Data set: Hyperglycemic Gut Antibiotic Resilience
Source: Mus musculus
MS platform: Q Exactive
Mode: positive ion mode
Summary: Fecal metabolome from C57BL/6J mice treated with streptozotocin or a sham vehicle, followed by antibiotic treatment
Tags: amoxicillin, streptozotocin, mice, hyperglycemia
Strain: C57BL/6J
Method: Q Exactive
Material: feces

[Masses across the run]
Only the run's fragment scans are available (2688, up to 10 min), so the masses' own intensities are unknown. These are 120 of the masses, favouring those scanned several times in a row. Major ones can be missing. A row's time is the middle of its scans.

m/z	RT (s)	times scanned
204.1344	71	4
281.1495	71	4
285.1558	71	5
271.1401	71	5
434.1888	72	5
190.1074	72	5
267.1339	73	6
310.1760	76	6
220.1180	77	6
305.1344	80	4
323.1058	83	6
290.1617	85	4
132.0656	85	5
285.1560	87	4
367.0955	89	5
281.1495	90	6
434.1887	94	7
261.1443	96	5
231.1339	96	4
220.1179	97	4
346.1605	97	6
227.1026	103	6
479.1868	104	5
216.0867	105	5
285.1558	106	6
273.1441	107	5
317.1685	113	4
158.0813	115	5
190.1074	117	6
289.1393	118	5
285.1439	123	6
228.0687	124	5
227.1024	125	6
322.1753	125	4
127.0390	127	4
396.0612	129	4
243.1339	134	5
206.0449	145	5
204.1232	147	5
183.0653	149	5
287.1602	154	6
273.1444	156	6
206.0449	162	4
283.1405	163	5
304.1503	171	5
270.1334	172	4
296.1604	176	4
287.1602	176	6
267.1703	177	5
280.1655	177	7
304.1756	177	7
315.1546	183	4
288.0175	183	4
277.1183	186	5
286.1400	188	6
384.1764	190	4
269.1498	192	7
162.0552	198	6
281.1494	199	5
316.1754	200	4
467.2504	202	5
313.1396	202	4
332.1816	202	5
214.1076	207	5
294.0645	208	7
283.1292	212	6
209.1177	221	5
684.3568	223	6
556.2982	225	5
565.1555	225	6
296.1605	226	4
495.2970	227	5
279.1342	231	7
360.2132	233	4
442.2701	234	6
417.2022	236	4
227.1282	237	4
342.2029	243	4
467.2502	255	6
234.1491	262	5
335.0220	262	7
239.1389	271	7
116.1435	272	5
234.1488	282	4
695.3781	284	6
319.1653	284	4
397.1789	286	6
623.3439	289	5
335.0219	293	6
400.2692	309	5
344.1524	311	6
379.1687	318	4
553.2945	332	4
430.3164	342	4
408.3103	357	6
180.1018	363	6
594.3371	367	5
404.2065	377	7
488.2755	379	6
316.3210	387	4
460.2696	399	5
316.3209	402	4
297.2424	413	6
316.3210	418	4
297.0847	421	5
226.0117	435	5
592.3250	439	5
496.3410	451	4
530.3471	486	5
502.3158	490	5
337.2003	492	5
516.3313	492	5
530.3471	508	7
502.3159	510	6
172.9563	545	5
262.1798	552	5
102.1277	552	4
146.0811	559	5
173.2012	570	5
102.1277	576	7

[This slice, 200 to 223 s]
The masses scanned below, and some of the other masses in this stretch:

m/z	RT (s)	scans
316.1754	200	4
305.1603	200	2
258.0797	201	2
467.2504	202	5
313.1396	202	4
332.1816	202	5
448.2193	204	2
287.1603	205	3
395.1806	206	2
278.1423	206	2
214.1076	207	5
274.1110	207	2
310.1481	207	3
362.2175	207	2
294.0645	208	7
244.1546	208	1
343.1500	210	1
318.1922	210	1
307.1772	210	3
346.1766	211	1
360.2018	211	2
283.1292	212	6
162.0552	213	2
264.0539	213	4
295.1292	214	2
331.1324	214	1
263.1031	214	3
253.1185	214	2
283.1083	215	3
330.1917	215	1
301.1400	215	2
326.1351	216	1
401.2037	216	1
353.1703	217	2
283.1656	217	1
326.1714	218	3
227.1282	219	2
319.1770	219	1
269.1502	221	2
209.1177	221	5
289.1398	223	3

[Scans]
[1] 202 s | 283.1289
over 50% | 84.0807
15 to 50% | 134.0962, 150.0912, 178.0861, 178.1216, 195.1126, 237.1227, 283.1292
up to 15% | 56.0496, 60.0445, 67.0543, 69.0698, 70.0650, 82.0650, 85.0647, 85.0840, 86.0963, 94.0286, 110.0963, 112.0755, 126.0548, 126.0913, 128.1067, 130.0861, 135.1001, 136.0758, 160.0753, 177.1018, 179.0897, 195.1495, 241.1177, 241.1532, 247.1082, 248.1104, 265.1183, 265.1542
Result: Likely formula C13H18N2O5 ([M+H]+, ion C13H19N2O5+). (p = 0.96).
Annotated peaks: 67.0543: C5H7+; 70.0650: C4H8N+; 82.0650: C5H8N+; 84.0807: C5H10N+; 86.0963: C5H12N+; 94.0286: C5H4NO+; 110.0963: C7H12N+; 112.0755: C6H10NO+; 126.0913: C7H12NO+; 130.0861: C6H12NO2+; 134.0962: C9H12N+; 136.0758: C8H10NO+; 150.0912: C9H12NO+; 160.0753: C10H10NO+; 177.1018: C10H13N2O+; 178.0861: C10H12NO2+; 178.1216: C11H16NO+; 195.1126: C10H15N2O2+ loss of C3H4O3; 237.1227: C12H17N2O3+ loss of CH2O2; 241.1177: C11H17N2O4+ loss of C2H2O; 247.1082: C13H15N2O3+ loss of 2 H2O; 265.1183: C13H17N2O4+ loss of H2O; 283.1292: C13H19N2O5+ precursor

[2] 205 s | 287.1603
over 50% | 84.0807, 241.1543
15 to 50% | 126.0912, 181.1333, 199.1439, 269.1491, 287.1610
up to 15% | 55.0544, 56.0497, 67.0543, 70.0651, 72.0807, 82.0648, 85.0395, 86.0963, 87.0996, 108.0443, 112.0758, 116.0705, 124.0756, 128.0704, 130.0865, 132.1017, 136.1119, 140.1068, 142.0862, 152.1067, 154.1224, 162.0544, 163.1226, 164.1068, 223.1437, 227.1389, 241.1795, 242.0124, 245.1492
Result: Likely formula C13H22N2O5 ([M+H]+, ion C13H23N2O5+). (p = 0.97).
Chance of each structure for C13H22N2O5 [M+H]+: CC(=O)NC(CCCCN1CCCC1C(=O)O)C(=O)O (in silico), p=0.19; other, p=0.81
Annotated peaks: 70.0651: C4H8N+; 84.0807: C5H10N+; 116.0705: C5H10NO2+; 126.0912: C7H12NO+; 136.1119: C9H14N+; 154.1224: C9H16NO+; 164.1068: C10H14NO+; 181.1333: C10H17N2O+; 199.1439: C10H19N2O2+ loss of C3H4O3; 223.1437: C12H19N2O2+ loss of CH2O2 + H2O; 241.1543: C12H21N2O3+ loss of CH2O2; 245.1492: C11H21N2O4+ loss of C2H2O; 269.1491: C13H21N2O4+ loss of H2O; 287.1610: C13H23N2O5+ precursor

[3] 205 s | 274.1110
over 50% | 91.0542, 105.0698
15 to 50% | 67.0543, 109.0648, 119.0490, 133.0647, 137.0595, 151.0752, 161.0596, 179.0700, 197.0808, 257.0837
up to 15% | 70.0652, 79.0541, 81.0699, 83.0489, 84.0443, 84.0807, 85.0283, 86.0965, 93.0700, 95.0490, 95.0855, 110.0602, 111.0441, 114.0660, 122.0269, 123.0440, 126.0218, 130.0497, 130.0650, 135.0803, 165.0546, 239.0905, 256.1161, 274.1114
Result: Ion formula probably C12H20NO4S+. (p = 0.80).
Annotated peaks: 67.0543: C5H7+; 79.0541: C6H7+; 81.0699: C6H9+; 83.0489: C5H7O+; 85.0283: C4H5O2+; 91.0542: C7H7+; 93.0700: C7H9+; 95.0490: C6H7O+; 105.0698: C8H9+; 109.0648: C7H9O+; 111.0441: C6H7O2+; 119.0490: C8H7O+; 123.0440: C7H7O2+; 133.0647: C9H9O+; 135.0803: C9H11O+; 137.0595: C8H9O2+; 151.0752: C9H11O2+; 161.0596: C10H9O2+; 179.0700: C10H11O3+; 197.0808: C10H13O4+ loss of C2H7NS; 257.0837: C12H17O4S+ loss of NH3; 274.1114: C12H20NO4S+ precursor

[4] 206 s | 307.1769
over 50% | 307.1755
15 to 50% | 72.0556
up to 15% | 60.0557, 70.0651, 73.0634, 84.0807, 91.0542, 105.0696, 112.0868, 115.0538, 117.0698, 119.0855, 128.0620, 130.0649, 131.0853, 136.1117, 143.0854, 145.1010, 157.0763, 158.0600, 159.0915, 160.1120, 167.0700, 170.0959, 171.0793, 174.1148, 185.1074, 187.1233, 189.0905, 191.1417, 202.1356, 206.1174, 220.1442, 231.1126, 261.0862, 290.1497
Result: Likely formula C15H22N4O3 ([M+H]+, ion C15H23N4O3+). (p = 0.75).
Annotated peaks: 70.0651: C4H8N+; 84.0807: C5H10N+; 91.0542: C7H7+; 105.0696: C8H9+; 112.0868: C5H10N3+; 115.0538: C9H7+; 117.0698: C9H9+; 119.0855: C9H11+; 128.0620: C10H8+•; 130.0649: C9H8N+; 131.0853: C10H11+; 136.1117: C9H14N+; 143.0854: C11H11+; 145.1010: C11H13+; 157.0763: C10H9N2+; 158.0600: C10H8NO+; 159.0915: C10H11N2+; 160.1120: C11H14N+; 167.0700: C9H11O3+; 170.0959: C12H12N+; 185.1074: C12H13N2+; 187.1233: C12H15N2+; 189.0905: C12H13O2+; 191.1417: C11H17N3+•; 206.1174: C12H16NO2+; 220.1442: C12H18N3O+ loss of C3H5NO2; 231.1126: C13H15N2O2+ loss of C2H8N2O; 290.1497: C15H20N3O3+ loss of NH3; 307.1755: C15H23N4O3+ precursor

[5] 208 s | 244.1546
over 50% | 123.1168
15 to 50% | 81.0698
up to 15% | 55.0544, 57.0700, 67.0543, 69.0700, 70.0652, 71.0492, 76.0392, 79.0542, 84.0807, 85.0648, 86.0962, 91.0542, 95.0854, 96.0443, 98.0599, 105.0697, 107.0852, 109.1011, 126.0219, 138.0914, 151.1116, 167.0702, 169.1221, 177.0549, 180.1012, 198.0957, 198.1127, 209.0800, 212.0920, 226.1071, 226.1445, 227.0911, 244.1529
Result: The ion is C12H22NO4+. (p = 0.99).
Annotated peaks: 67.0543: C5H7+; 70.0652: C4H8N+; 81.0698: C6H9+; 91.0542: C7H7+; 109.1011: C8H13+; 123.1168: C9H15+; 151.1116: C10H15O+ loss of C2H7NO3; 167.0702: C9H11O3+; 169.1221: C10H17O2+ loss of C2H5NO2; 244.1529: C12H22NO4+ precursor

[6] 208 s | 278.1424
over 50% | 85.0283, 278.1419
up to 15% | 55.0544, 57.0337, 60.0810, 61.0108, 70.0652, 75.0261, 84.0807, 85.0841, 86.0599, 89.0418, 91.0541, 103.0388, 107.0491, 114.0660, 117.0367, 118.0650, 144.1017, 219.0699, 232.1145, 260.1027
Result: The ion is C12H24NO4S+. (p = 0.97). Class: Fatty Acyls.
Annotated peaks: 55.0544: C4H7+; 60.0810: C3H10N+; 85.0283: C4H5O2+; 89.0418: C4H9S+; 103.0388: C4H7O3+; 117.0367: C5H9OS+; 278.1419: C12H24NO4S+ precursor

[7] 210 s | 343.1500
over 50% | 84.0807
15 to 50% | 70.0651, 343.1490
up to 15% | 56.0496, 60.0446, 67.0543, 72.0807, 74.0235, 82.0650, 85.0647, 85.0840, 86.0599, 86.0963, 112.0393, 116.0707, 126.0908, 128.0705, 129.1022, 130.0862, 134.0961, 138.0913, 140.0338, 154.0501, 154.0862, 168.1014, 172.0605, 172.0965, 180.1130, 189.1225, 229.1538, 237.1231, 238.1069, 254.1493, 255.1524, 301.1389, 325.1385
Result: Likely formula C15H22N2O7 ([M+H]+, ion C15H23N2O7+). (p = 0.72).
Annotated peaks: 67.0543: C5H7+; 70.0651: C4H8N+; 72.0807: C4H10N+; 82.0650: C5H8N+; 84.0807: C5H10N+; 85.0647: C5H9O+; 86.0599: C4H8NO+; 86.0963: C5H12N+; 116.0707: C5H10NO2+; 126.0908: C7H12NO+; 129.1022: C6H13N2O+; 130.0862: C6H12NO2+; 134.0961: C9H12N+; 140.0338: C6H6NO3+; 154.0501: C7H8NO3+; 189.1225: C8H17N2O3+; 229.1538: C11H21N2O3+; 238.1069: C12H16NO4+; 325.1385: C15H21N2O6+ loss of H2O; 343.1490: C15H23N2O7+ precursor

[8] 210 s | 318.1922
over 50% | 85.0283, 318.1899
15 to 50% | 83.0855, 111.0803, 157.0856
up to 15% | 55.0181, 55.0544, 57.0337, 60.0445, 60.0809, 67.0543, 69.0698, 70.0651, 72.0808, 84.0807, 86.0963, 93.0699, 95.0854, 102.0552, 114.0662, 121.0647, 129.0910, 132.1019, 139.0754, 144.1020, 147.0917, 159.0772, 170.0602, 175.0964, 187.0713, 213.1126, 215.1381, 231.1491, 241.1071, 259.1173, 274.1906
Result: Lipid: CAR 8:1;O2 (C15H27NO6, [M+H]+).
Annotated peaks: 55.0544: C4H7+; 60.0809: C3H10N+; 69.0698: C5H9+; 83.0855: C6H11+; 84.0807: C5H10N+; 85.0283: C4H5O2+; 86.0963: C5H12N+; 111.0803: C7H11O+; 129.0910: C7H13O2+; 139.0754: C8H11O2+; 144.1020: C7H14NO2+; 157.0856: C8H13O3+; 175.0964: C8H15O4+; 259.1173: C12H19O6+ loss of C3H9N; 318.1899: C15H28NO6+ precursor

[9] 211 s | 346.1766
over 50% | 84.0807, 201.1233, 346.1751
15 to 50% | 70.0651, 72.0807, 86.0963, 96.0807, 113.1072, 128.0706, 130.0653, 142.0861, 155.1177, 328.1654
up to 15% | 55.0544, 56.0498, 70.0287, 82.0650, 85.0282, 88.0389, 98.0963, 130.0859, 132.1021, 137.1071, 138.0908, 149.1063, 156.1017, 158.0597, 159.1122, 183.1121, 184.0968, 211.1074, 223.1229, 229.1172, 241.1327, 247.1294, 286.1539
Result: Ion formula probably C18H24N3O4+. (p = 0.70).
Chance of each structure for C18H23N3O4 [M+H]+: CC(=O)NC(CCCCNCC(=O)c1c[nH]c2ccccc12)C(=O)O (in silico), p=0.16; other, p=0.84
Annotated peaks: 55.0544: C4H7+; 56.0498: C3H6N+; 70.0287: C3H4NO+; 70.0651: C4H8N+; 72.0807: C4H10N+; 82.0650: C5H8N+; 84.0807: C5H10N+; 85.0282: C4H5O2+; 86.0963: C5H12N+; 88.0389: C3H6NO2+; 96.0807: C6H10N+; 98.0963: C6H12N+; 113.1072: C6H13N2+; 128.0706: C6H10NO2+; 130.0653: C9H8N+; 130.0859: C6H12NO2+; 132.1021: C6H14NO2+; 137.1071: C8H13N2+; 138.0908: C8H12NO+; 142.0861: C7H12NO2+; 149.1063: C9H13N2+; 155.1177: C8H15N2O+; 156.1017: C8H14NO2+; 158.0597: C10H8NO+; 159.1122: C7H15N2O2+; 183.1121: C9H15N2O2+; 184.0968: C9H14NO3+; 201.1233: C9H17N2O3+; 211.1074: C10H15N2O3+; 223.1229: C15H15N2+; 229.1172: C10H17N2O4+; 241.1327: C15H17N2O+; 286.1539: C16H20N3O2+ loss of C2H4O2; 328.1654: C18H22N3O3+ loss of H2O; 346.1751: C18H24N3O4+ precursor

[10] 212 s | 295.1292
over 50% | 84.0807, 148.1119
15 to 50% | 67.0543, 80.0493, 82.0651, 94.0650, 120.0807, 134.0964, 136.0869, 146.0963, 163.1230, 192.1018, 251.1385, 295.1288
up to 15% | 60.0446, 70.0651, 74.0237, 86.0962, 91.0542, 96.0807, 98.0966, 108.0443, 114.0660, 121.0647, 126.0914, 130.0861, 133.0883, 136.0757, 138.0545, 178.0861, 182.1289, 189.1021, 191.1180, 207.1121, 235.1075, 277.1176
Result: Ion formula probably C14H19N2O5+. (p = 0.69).
Annotated peaks: 60.0446: C2H6NO+; 67.0543: C5H7+; 70.0651: C4H8N+; 74.0237: C2H4NO2+; 80.0493: C5H6N+; 82.0651: C5H8N+; 84.0807: C5H10N+; 86.0962: C5H12N+; 91.0542: C7H7+; 94.0650: C6H8N+; 96.0807: C6H10N+; 98.0966: C6H12N+; 108.0443: C6H6NO+; 120.0807: C8H10N+; 121.0647: C8H9O+; 126.0914: C7H12NO+; 130.0861: C6H12NO2+; 134.0964: C9H12N+; 136.0757: C8H10NO+; 138.0545: C7H8NO2+; 146.0963: C10H12N+; 148.1119: C10H14N+; 163.1230: C10H15N2+; 178.0861: C10H12NO2+; 189.1021: C11H13N2O+; 191.1180: C11H15N2O+; 192.1018: C11H14NO2+; 207.1121: C11H15N2O2+ loss of C3H4O3; 235.1075: C12H15N2O3+ loss of C2H4O2; 251.1385: C13H19N2O3+ loss of CO2; 277.1176: C14H17N2O4+ loss of H2O; 295.1288: C14H19N2O5+ precursor

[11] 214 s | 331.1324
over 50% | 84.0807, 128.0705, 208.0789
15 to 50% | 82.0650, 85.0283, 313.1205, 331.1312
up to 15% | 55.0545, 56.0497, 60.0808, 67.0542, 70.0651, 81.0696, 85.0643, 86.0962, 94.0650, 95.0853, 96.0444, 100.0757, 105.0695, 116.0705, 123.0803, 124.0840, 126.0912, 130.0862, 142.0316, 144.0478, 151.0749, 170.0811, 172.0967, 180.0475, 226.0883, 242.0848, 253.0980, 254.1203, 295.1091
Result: The ion is C14H23N2O5S+. (p = 0.94).
Annotated peaks: 56.0497: C3H6N+; 67.0542: C5H7+; 70.0651: C4H8N+; 82.0650: C5H8N+; 84.0807: C5H10N+; 85.0283: C4H5O2+; 85.0643: C5H9O+; 86.0962: C5H12N+; 95.0853: C7H11+; 123.0803: C8H11O+; 126.0912: C7H12NO+; 128.0705: C6H10NO2+; 130.0862: C6H12NO2+; 151.0749: C9H11O2+; 180.0475: C9H10NOS+; 208.0789: C11H14NOS+; 226.0883: C11H16NO2S+; 313.1205: C14H21N2O4S+ loss of H2O; 331.1312: C14H23N2O5S+ precursor

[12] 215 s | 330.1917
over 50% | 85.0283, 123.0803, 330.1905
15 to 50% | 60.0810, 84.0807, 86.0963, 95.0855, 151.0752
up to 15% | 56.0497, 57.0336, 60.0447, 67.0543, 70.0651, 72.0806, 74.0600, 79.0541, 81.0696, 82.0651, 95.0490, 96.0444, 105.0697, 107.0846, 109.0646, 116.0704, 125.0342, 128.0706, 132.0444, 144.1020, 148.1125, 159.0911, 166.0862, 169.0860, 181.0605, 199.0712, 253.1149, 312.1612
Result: acylcarnitine; CAR 9:2;O2; C16H27NO6; [M+H]+.
Annotated peaks: 60.0810: C3H10N+; 67.0543: C5H7+; 70.0651: C4H8N+; 74.0600: C3H8NO+; 81.0696: C6H9+; 82.0651: C5H8N+; 84.0807: C5H10N+; 85.0283: C4H5O2+; 86.0963: C5H12N+; 95.0855: C7H11+; 96.0444: C5H6NO+; 105.0697: C8H9+; 116.0704: C5H10NO2+; 123.0803: C8H11O+; 128.0706: C6H10NO2+; 132.0444: C8H6NO+; 144.1020: C7H14NO2+; 151.0752: C9H11O2+; 169.0860: C9H13O3+; 330.1905: C16H28NO6+ precursor

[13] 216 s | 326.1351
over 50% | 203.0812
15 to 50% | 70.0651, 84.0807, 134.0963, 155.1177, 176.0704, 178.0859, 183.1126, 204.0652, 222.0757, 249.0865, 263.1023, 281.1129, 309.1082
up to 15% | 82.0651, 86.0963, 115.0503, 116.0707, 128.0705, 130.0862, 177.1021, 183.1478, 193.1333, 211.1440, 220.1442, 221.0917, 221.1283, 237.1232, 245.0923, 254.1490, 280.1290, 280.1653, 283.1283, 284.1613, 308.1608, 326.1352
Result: Ion formula probably C14H20N3O6+. (p = 0.78).
Annotated peaks: 70.0651: C4H8N+; 82.0651: C5H8N+; 84.0807: C5H10N+; 86.0963: C5H12N+; 115.0503: C4H7N2O2+; 116.0707: C5H10NO2+; 128.0705: C6H10NO2+; 130.0862: C6H12NO2+; 134.0963: C9H12N+; 155.1177: C8H15N2O+; 176.0704: C10H10NO2+; 177.1021: C10H13N2O+; 178.0859: C10H12NO2+; 183.1126: C9H15N2O2+; 193.1333: C11H17N2O+; 203.0812: C11H11N2O2+; 204.0652: C11H10NO3+; 211.1440: C11H19N2O2+; 220.1442: C12H18N3O+; 221.0917: C11H13N2O3+; 221.1283: C12H17N2O2+; 222.0757: C11H12NO4+; 237.1232: C12H17N2O3+ loss of C2H3NO3; 245.0923: C13H13N2O3+; 249.0865: C12H13N2O4+ loss of C2H7NO2; 254.1490: C12H20N3O3+ loss of C2O3; 263.1023: C13H15N2O4+ loss of CH5NO2; 280.1290: C13H18N3O4+ loss of CH2O2; 281.1129: C13H17N2O5+ loss of CH3NO; 283.1283: C13H19N2O5+ loss of HNCO; 309.1082: C14H17N2O6+ loss of NH3; 326.1352: C14H20N3O6+ precursor

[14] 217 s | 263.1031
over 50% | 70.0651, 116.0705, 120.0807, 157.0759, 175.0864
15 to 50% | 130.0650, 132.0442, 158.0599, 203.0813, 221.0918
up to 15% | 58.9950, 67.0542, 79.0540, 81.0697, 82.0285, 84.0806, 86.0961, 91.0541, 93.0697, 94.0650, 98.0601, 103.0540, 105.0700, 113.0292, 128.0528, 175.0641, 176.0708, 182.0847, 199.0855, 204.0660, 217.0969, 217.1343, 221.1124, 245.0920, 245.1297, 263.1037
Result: The ion is C13H15N2O4+. (p = 0.92).
Annotated peaks: 70.0651: C4H8N+; 91.0541: C7H7+; 103.0540: C8H7+; 116.0705: C5H10NO2+; 120.0807: C8H10N+; 130.0650: C9H8N+; 132.0442: C8H6NO+; 157.0759: C10H9N2+; 158.0599: C10H8NO+; 175.0864: C10H11N2O+ loss of C3H4O3; 203.0813: C11H11N2O2+ loss of C2H4O2; 217.0969: C12H13N2O2+ loss of CH2O2; 221.0918: C11H13N2O3+ loss of C2H2O; 245.0920: C13H13N2O3+ loss of H2O; 263.1037: C13H15N2O4+ precursor

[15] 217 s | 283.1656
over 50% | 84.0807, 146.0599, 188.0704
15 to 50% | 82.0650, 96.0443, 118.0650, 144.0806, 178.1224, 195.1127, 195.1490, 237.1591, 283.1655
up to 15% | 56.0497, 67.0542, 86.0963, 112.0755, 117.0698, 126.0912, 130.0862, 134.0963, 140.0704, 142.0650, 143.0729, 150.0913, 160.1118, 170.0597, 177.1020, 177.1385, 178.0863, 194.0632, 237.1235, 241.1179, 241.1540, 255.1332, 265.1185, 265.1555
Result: Likely formula C14H22N2O4 ([M+H]+, ion C14H23N2O4+). (p = 0.82).
Chance of each structure for C14H22N2O4 [M+H]+: C#CCCCC(=O)NCCCCC(NC(C)=O)C(=O)O (in silico), p=0.12; CC(=O)NC(CCCCN1CCC=C(C=O)C1)C(=O)O, p=0.03; other, p=0.85
Annotated peaks: 67.0542: C5H7+; 82.0650: C5H8N+; 84.0807: C5H10N+; 96.0443: C5H6NO+; 112.0755: C6H10NO+; 118.0650: C8H8N+; 126.0912: C7H12NO+; 130.0862: C6H12NO2+; 134.0963: C9H12N+; 144.0806: C10H10N+; 146.0599: C9H8NO+; 150.0913: C9H12NO+; 170.0597: C11H8NO+; 177.1020: C10H13N2O+; 177.1385: C11H17N2+; 178.0863: C10H12NO2+; 178.1224: C11H16NO+; 188.0704: C11H10NO2+; 195.1127: C10H15N2O2+ loss of C4H8O2; 195.1490: C11H19N2O+ loss of C3H4O3; 237.1235: C12H17N2O3+ loss of C2H6O; 237.1591: C13H21N2O2+ loss of CH2O2; 241.1179: C11H17N2O4+ loss of C3H6; 241.1540: C12H21N2O3+ loss of C2H2O; 265.1555: C14H21N2O3+ loss of H2O; 283.1655: C14H23N2O4+ precursor

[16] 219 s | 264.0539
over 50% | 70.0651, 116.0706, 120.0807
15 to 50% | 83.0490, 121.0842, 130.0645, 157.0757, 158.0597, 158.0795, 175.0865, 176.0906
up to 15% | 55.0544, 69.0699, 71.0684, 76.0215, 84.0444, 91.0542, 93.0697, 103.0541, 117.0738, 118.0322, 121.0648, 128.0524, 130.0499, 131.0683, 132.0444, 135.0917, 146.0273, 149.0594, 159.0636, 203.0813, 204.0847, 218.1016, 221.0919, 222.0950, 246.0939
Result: Small ions: 157.0757 C10H9N2+, 130.0645 C9H8N+, 130.0499 C5H8NO3+, 121.0648 C8H9O+, 120.0807 C8H10N+, 116.0706 C5H10NO2+, 103.0541 C8H7+, 91.0542 C7H7+, 83.0490 C5H7O+, 70.0651 C4H8N+, 69.0699 C5H9+, 55.0544 C4H7+. Ranked ion formulas (unconfirmed): C12H11ClN3O2+ 0.09.

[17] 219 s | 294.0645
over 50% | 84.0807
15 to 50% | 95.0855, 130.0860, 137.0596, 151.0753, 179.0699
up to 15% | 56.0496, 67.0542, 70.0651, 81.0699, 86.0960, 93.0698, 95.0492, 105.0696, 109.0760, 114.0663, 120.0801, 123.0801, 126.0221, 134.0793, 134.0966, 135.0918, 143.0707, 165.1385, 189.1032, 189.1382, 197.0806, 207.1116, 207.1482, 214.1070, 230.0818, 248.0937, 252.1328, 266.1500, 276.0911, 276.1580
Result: Small ions: 143.0707 C7H11O3+, 135.0918 C8H11N2+, 134.0966 C9H12N+, 130.0860 C6H12NO2+, 120.0801 C8H10N+, 109.0760 C6H9N2+, 105.0696 C8H9+, 95.0855 C7H11+, 86.0960 C5H12N+, 84.0807 C5H10N+, 81.0699 C6H9+, 70.0651 C4H8N+, 67.0542 C5H7+. Ranked ion formulas (unconfirmed): C10H16NO7S+ 0.21.

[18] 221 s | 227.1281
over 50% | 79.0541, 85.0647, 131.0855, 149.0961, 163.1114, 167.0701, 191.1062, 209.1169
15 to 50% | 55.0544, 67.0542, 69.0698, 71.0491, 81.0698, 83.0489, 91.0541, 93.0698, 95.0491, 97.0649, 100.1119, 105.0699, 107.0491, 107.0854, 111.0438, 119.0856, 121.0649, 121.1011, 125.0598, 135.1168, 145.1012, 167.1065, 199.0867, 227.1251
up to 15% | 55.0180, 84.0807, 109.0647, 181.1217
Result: Losses from the precursor: H2O to 209.1169, 2 H2O to 191.1062, CH2O2 + H2O to 163.1114, C6H10O4 to 81.0698. Small ions: 149.0961 C10H13O+, 135.1168 C10H15+, 125.0598 C7H9O2+, 121.1011 C9H13+, 121.0649 C8H9O+, 119.0856 C9H11+, 111.0438 C6H7O2+, 109.0647 C7H9O+, 107.0854 C8H11+, 107.0491 C7H7O+, 105.0699 C8H9+, 97.0649 C6H9O+, 95.0491 C6H7O+, 93.0698 C7H9+, 91.0541 C7H7+, 85.0647 C5H9O+, 84.0807 C5H10N+, 81.0698 C6H9+, 79.0541 C6H7+, 71.0491 C4H7O+, 69.0698 C5H9+, 67.0542 C5H7+, 55.0544 C4H7+, 55.0180 C3H3O+.

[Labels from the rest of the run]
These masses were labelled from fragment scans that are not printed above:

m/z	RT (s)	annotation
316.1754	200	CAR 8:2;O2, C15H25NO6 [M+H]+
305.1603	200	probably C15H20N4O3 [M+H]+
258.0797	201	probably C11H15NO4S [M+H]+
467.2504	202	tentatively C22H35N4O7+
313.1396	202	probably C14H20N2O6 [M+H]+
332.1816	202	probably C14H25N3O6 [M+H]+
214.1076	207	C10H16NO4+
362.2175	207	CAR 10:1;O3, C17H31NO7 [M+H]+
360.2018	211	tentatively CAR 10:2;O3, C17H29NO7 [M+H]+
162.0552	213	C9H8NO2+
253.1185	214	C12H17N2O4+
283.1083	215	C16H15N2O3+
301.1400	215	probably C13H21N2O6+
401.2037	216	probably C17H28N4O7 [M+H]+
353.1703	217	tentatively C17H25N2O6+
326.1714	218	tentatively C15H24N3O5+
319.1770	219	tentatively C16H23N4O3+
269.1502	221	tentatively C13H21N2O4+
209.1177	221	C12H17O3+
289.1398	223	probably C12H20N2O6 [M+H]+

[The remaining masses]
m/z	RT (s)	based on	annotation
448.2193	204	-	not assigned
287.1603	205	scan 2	probably C13H22N2O5 [M+H]+
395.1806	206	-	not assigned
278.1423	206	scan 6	C12H24NO4S+
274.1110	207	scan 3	tentatively C12H20NO4S+
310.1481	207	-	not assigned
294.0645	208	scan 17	not assigned
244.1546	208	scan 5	C12H22NO4+
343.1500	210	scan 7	probably C15H22N2O7 [M+H]+
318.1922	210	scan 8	CAR 8:1;O2, C15H27NO6 [M+H]+
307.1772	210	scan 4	probably C15H22N4O3 [M+H]+
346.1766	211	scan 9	tentatively C18H24N3O4+
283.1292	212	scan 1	probably C13H18N2O5 [M+H]+
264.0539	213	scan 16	not assigned
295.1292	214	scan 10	tentatively C14H19N2O5+
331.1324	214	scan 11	C14H23N2O5S+
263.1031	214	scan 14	C13H15N2O4+
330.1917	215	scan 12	CAR 9:2;O2, C16H27NO6 [M+H]+
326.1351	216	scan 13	tentatively C14H20N3O6+
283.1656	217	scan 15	probably C14H22N2O4 [M+H]+
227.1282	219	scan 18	not assigned